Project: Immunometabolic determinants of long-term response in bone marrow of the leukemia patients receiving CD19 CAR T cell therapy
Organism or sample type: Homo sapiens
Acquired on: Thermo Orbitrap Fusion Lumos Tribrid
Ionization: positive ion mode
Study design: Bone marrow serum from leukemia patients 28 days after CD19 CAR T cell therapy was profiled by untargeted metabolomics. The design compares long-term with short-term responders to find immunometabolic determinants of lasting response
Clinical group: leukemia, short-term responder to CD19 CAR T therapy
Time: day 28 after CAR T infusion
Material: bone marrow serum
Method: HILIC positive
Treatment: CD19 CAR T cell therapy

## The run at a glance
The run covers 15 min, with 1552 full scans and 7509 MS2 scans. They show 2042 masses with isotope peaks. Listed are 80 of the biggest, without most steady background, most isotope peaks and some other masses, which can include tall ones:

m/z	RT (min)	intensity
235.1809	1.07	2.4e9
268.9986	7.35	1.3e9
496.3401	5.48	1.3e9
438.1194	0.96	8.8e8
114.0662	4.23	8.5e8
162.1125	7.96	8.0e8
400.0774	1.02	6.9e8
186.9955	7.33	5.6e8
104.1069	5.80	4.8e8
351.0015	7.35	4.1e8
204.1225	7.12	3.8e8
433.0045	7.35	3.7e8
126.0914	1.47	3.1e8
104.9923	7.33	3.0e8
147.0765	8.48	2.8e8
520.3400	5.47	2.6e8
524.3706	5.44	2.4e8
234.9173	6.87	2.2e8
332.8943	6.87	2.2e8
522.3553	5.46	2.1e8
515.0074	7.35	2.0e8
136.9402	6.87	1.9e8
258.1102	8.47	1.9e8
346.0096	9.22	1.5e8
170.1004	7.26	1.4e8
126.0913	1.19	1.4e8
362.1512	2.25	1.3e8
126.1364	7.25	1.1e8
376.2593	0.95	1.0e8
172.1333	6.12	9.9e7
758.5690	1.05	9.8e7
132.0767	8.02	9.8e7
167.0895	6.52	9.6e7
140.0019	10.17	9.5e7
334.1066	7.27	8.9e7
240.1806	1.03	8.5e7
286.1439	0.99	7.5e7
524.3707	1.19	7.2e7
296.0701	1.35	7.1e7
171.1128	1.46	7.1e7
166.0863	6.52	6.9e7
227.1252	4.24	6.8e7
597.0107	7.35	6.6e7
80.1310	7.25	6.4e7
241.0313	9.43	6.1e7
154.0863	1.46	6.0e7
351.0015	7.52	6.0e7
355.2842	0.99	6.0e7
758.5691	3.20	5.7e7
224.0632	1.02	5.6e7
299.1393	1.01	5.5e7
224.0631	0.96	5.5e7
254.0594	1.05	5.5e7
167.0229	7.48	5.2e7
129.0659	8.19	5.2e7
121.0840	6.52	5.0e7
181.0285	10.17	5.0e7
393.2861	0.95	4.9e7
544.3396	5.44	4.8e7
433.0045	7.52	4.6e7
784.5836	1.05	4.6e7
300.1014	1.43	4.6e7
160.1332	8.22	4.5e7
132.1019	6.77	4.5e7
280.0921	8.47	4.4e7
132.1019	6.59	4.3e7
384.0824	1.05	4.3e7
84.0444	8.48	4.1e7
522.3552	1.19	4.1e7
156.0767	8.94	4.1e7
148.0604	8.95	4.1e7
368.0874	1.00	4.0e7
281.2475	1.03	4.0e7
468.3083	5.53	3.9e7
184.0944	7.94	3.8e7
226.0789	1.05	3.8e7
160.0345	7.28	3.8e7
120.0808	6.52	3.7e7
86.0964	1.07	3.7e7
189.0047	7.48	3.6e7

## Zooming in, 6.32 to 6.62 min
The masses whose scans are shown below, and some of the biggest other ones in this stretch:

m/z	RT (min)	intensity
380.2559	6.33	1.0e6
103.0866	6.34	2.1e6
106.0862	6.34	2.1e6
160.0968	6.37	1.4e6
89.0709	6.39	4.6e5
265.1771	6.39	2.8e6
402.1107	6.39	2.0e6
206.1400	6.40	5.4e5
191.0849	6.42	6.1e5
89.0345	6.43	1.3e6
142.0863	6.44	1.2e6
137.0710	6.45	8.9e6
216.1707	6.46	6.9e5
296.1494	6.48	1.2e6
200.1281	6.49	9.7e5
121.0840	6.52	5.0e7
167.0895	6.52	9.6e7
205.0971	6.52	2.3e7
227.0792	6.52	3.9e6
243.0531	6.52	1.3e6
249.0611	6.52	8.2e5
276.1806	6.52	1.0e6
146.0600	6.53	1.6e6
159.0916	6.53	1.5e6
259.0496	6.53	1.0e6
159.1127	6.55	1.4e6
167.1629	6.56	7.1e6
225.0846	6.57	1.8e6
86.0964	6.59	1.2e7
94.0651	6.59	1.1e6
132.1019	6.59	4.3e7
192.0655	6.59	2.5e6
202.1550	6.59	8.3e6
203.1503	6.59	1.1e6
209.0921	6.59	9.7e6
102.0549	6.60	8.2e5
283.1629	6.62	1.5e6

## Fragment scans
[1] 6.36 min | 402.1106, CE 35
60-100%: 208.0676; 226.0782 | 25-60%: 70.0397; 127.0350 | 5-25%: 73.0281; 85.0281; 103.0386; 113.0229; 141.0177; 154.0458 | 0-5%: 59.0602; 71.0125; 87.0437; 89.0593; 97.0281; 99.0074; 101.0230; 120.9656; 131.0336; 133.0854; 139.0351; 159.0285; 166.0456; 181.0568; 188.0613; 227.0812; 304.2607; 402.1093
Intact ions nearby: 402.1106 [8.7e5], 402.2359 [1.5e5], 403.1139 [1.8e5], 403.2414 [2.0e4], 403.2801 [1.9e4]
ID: Likely formula C16H17F2N3O7 ([M+H]+, ion C16H18F2N3O7+). Likely class: Organooxygen compounds.
Possible structures for C16H17F2N3O7 [M+H]+ (probability):
  O=C(O)C1OC(OC(Cn2cncn2)c2ccc(F)cc2F)C(O)C(O)C1O (in silico) 22%
  other 78%
Peak formulas, by exact mass:
  73.0281 = C3H5O2+
  85.0281 = C4H5O2+
  103.0386 = C4H7O3+
  113.0229 = C5H5O3+
  141.0177 = C6H5O4+
  188.0613 = C10H7FN3+
  208.0676 = C10H8F2N3+
  226.0782 = C10H10F2N3O+
  402.1093 = precursor

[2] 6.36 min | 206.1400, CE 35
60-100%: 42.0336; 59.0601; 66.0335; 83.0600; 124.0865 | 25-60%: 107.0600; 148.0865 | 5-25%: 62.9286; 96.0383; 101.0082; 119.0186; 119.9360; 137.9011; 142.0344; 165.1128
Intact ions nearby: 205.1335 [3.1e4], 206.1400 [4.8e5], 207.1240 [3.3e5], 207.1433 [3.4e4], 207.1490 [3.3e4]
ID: Composition C10H16N5+; not identified further.
Peak formulas, by exact mass:
  42.0336 = C2H4N+
  59.0601 = C2H7N2+
  66.0335 = C4H4N+
  83.0600 = C4H7N2+
  107.0600 = C6H7N2+
  124.0865 = C6H10N3+
  148.0865 = C8H10N3+
  165.1128 = C8H13N4+

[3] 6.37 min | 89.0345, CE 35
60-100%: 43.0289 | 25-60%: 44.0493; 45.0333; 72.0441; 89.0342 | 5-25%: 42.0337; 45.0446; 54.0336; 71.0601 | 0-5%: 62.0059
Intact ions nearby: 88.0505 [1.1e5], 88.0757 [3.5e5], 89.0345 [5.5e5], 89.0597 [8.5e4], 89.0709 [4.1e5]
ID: Likely formula C2H4N2O2 ([M+H]+, ion C2H5N2O2+). Likely class: Carboxylic acids and derivatives.

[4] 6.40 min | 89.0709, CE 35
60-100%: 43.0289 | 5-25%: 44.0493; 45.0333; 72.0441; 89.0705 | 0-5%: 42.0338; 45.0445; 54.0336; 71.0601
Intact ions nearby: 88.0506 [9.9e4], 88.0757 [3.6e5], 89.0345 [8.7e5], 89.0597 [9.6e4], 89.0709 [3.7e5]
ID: Likely formula C3H8N2O ([M+H]+, ion C3H9N2O+).
Possible structures for C3H8N2O [M+H]+ (probability):
  2-hydroxypropanimidamide, CC(O)C(=N)N 22%
  alaninamide, CC(N)C(N)=O 4%
  other 74%
Peak formulas, by exact mass:
  44.0493 = C2H6N+
  72.0441 = C3H6NO+
  89.0705 = precursor

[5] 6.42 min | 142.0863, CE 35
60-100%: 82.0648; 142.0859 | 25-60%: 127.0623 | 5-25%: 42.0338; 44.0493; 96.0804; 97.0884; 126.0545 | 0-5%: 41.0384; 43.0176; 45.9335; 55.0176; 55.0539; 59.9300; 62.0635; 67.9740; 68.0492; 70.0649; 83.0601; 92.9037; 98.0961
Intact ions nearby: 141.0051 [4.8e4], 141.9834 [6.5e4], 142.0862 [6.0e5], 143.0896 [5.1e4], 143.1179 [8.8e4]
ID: Composition C7H12NO2+; not identified further.
Peak formulas, by exact mass:
  42.0338 = C2H4N+
  44.0493 = C2H6N+
  55.0539 = C4H7+
  82.0648 = C5H8N+
  96.0804 = C6H10N+
  126.0545 = C6H8NO2+
  142.0859 = precursor

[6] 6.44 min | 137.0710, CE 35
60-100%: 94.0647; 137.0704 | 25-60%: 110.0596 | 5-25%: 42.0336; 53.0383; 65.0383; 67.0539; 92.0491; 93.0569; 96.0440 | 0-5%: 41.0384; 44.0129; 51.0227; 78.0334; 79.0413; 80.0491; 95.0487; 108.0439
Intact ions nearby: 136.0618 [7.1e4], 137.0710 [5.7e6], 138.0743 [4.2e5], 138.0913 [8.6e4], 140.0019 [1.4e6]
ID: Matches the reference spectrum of 1-Methylnicotinamide. Formula C7H9N2O, ion [M]+, structure C[n+]1cccc(C(N)=O)c1. Belongs to Organoheterocyclic compounds / Pyridines and derivatives.
Peak formulas, by exact mass:
  51.0227 = C4H3+
  53.0383 = C4H5+
  65.0383 = C5H5+
  67.0539 = C5H7+
  78.0334 = C5H4N+
  80.0491 = C5H6N+
  92.0491 = C6H6N+
  94.0647 = C6H8N+
  95.0487 = C6H7O+
  96.0440 = C5H6NO+
  108.0439 = C6H6NO+
  110.0596 = C6H8NO+
  137.0704 = precursor

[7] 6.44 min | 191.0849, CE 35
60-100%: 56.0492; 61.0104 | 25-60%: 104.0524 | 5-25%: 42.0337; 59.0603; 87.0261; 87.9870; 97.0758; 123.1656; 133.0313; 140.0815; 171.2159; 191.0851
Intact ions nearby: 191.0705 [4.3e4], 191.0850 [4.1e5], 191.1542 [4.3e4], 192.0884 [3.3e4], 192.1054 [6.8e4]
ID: Likely formula C7H14N2O2S ([M+H]+, ion C7H15N2O2S+). Likely class: Carboxylic acids and derivatives.
Possible structures for C7H14N2O2S [M+H]+ (probability):
  2-(1-aminoethylideneamino)-4-methylsulfanylbutanoic acid, CSCCC(N=C(C)N)C(=O)O 38%
  other 62%
Peak formulas, by exact mass:
  42.0337 = C2H4N+
  56.0492 = C3H6N+
  59.0603 = C2H7N2+
  61.0104 = C2H5S+
  87.0261 = C4H7S+
  97.0758 = C5H9N2+
  104.0524 = C4H10NS+
  133.0313 = C5H9O2S+
  191.0851 = precursor

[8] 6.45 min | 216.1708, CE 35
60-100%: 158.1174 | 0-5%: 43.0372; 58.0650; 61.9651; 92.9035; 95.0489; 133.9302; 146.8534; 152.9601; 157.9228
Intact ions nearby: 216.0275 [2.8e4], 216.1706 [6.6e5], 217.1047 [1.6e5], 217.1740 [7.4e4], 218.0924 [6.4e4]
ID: Likely formula C10H21N3O2 ([M+H]+, ion C10H22N3O2+).
Peak formulas, by exact mass:
  158.1174 = C8H16NO2+

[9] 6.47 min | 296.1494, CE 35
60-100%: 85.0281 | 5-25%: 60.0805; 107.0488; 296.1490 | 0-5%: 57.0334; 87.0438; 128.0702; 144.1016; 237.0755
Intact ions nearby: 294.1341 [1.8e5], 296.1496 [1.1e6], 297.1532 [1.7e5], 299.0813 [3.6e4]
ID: Composition C15H22NO5+; not identified further. Likely class: Fatty Acyls.
Peak formulas, by exact mass:
  60.0805 = C3H10N+
  85.0281 = C4H5O2+
  107.0488 = C7H7O+
  296.1490 = precursor

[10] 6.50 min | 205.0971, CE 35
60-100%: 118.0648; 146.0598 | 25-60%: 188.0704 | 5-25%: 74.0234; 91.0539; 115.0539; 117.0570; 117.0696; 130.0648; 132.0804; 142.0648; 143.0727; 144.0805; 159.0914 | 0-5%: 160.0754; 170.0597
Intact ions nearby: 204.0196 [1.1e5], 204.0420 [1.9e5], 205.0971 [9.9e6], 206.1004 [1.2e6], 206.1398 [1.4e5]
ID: Level 2: Tryptophan | C11H12N2O2 | [M+H]+ | c1cccc2c(CC(N)C(=O)O)c[nH]c12. (Organoheterocyclic compounds > Indoles and derivatives).
Peak formulas, by exact mass:
  74.0234 = C2H4NO2+
  91.0539 = C7H7+
  115.0539 = C9H7+
  117.0696 = C9H9+
  118.0648 = C8H8N+ (*c1c[nH]c2ccccc12)
  130.0648 = C9H8N+ indolylmethyl (quinolinium)
  132.0804 = C9H10N+ (*Cc1c[nH]c2ccccc12)
  142.0648 = C10H8N+
  143.0727 = C10H9N+•
  144.0805 = C10H10N+
  146.0598 = C9H8NO+
  159.0914 = C10H11N2+ tryptophan immonium
  160.0754 = C10H10NO+
  170.0597 = C11H8NO+
  188.0704 = C11H10NO2+

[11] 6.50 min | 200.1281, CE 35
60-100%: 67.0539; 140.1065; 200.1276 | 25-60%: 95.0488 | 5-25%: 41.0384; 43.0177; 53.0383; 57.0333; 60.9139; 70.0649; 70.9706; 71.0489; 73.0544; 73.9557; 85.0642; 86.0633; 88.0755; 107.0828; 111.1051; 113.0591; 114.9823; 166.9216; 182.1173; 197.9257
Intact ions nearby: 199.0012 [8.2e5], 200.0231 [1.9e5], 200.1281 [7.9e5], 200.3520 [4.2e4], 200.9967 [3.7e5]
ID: Composition C10H18NO3+; not identified further. Possibly formed in the source.
Peak formulas, by exact mass:
  41.0384 = C3H5+
  43.0177 = C2H3O+
  53.0383 = C4H5+
  57.0333 = C3H5O+
  67.0539 = C5H7+
  70.0649 = C4H8N+
  71.0489 = C4H7O+
  85.0642 = C5H9O+
  88.0755 = C4H10NO+
  95.0488 = C6H7O+
  113.0591 = C6H9O2+
  140.1065 = C8H14NO+
  182.1173 = C10H16NO2+
  200.1276 = precursor

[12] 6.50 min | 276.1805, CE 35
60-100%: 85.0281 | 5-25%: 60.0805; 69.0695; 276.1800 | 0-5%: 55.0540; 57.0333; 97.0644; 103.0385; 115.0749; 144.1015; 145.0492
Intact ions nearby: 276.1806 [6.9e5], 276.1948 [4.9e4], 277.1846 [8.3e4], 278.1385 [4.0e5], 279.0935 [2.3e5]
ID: Fragments are those of a acylcarnitine. Mass fits CAR 6:0;O, C13H25NO5, as [M+H]+.
Peak formulas, by exact mass:
  60.0805 = C3H10N+
  69.0695 = C5H9+
  85.0281 = C4H5O2+
  103.0385 = C4H7O3+
  276.1800 = precursor

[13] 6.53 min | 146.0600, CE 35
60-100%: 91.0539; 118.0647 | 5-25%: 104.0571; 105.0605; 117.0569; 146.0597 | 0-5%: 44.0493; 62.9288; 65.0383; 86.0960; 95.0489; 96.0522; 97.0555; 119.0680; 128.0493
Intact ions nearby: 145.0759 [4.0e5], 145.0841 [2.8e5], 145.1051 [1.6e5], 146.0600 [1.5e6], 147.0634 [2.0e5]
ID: Comes out with scan 10, which has this ion among its fragments, so it may be a piece formed before the scan. Without that clue: Composition C9H8NO+; not identified further. Possibly formed in the source.
Peak formulas, by exact mass:
  91.0539 = C7H7+
  117.0569 = C8H7N+•
  118.0647 = C8H8N+
  146.0597 = precursor

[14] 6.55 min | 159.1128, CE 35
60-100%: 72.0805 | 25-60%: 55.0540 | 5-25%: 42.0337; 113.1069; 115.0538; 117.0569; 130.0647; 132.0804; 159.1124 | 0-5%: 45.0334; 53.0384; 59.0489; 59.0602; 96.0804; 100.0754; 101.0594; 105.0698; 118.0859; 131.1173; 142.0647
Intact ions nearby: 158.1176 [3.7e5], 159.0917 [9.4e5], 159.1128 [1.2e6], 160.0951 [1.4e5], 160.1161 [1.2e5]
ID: Likely formula C7H14N2O2 ([M+H]+, ion C7H15N2O2+). Likely class: Carboxylic acids and derivatives.
Possible structures for C7H14N2O2 [M+H]+ (probability):
  CC(N)=NC(C(=O)O)C(C)C (in silico) 20%
  other 80%
Peak formulas, by exact mass:
  42.0337 = C2H4N+
  55.0540 = C4H7+
  59.0489 = C3H7O+
  72.0805 = C4H10N+
  113.1069 = C6H13N2+
  159.1124 = precursor

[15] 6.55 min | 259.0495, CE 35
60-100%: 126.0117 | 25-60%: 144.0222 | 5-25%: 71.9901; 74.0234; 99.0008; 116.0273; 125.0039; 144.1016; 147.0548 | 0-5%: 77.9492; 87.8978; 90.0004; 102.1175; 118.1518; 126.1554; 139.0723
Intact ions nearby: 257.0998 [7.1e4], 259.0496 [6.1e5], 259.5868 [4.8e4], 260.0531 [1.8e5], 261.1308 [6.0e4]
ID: Fragments with one fitting formula: 74.0234 C2H4NO2+. No formula scored well. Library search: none.

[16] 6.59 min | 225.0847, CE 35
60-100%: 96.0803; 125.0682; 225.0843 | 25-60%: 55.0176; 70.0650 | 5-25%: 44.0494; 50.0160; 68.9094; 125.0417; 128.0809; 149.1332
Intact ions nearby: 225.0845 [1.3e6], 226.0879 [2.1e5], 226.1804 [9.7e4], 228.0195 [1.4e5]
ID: Fragments with one fitting formula: 96.0803 C6H10N+, 70.0650 C4H8N+, 55.0176 C3H3O+, 44.0494 C2H6N+. No formula scored well. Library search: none.

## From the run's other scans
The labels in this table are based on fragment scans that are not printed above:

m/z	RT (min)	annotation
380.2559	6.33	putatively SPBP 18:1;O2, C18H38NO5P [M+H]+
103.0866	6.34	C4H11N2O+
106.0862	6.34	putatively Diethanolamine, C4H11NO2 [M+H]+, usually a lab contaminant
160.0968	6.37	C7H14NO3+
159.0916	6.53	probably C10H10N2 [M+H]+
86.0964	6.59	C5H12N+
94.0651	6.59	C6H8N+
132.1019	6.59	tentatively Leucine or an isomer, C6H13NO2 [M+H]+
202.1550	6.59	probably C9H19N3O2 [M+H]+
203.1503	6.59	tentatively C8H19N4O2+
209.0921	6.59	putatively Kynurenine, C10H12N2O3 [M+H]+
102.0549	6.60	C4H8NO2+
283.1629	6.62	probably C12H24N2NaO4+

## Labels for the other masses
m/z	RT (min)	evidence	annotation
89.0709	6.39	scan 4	probably C3H8N2O [M+H]+
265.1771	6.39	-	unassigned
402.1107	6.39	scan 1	probably C16H17F2N3O7 [M+H]+
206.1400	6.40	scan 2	C10H16N5+
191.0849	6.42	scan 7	probably C7H14N2O2S [M+H]+
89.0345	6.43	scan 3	probably C2H4N2O2 [M+H]+
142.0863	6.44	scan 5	C7H12NO2+
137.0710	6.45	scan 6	putatively 1-Methylnicotinamide, C7H9N2O [M]+
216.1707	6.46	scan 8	probably C10H21N3O2 [M+H]+
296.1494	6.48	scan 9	C15H22NO5+
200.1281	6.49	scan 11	C10H18NO3+
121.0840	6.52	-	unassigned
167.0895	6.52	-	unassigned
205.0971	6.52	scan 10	putatively Tryptophan, C11H12N2O2 [M+H]+
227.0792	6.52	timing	probably [M+Na]+ of the molecule that gives 205.0971 (putatively Tryptophan)
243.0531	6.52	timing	probably [M+K]+ of the molecule that gives 205.0971 (putatively Tryptophan)
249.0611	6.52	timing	probably [M+2Na-H]+ of the molecule that gives 205.0971 (putatively Tryptophan)
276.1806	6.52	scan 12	CAR 6:0;O, C13H25NO5 [M+H]+
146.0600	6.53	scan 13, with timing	C9H8NO+, probably an in-source fragment of the molecule that gives 205.0971 (putatively Tryptophan)
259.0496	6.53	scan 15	unassigned
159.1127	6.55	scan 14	probably C7H14N2O2 [M+H]+
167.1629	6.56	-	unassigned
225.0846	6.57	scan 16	unassigned
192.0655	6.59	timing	probably [M+H-NH3]+ of the molecule that gives 209.0921 (putatively Kynurenine)

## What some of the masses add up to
- At 6.52 min, 5 masses probably come from one molecule, putatively Tryptophan (C11H12N2O2): 205.0971 [M+H]+, 227.0792 [M+Na]+, 243.0531 [M+K]+, 249.0611 [M+2Na-H]+ and 146.0600 fragment.
- At 6.59 min, 2 masses probably come from one molecule, putatively Kynurenine (C10H12N2O3): 209.0921 [M+H]+ and 192.0655 [M+H-NH3]+.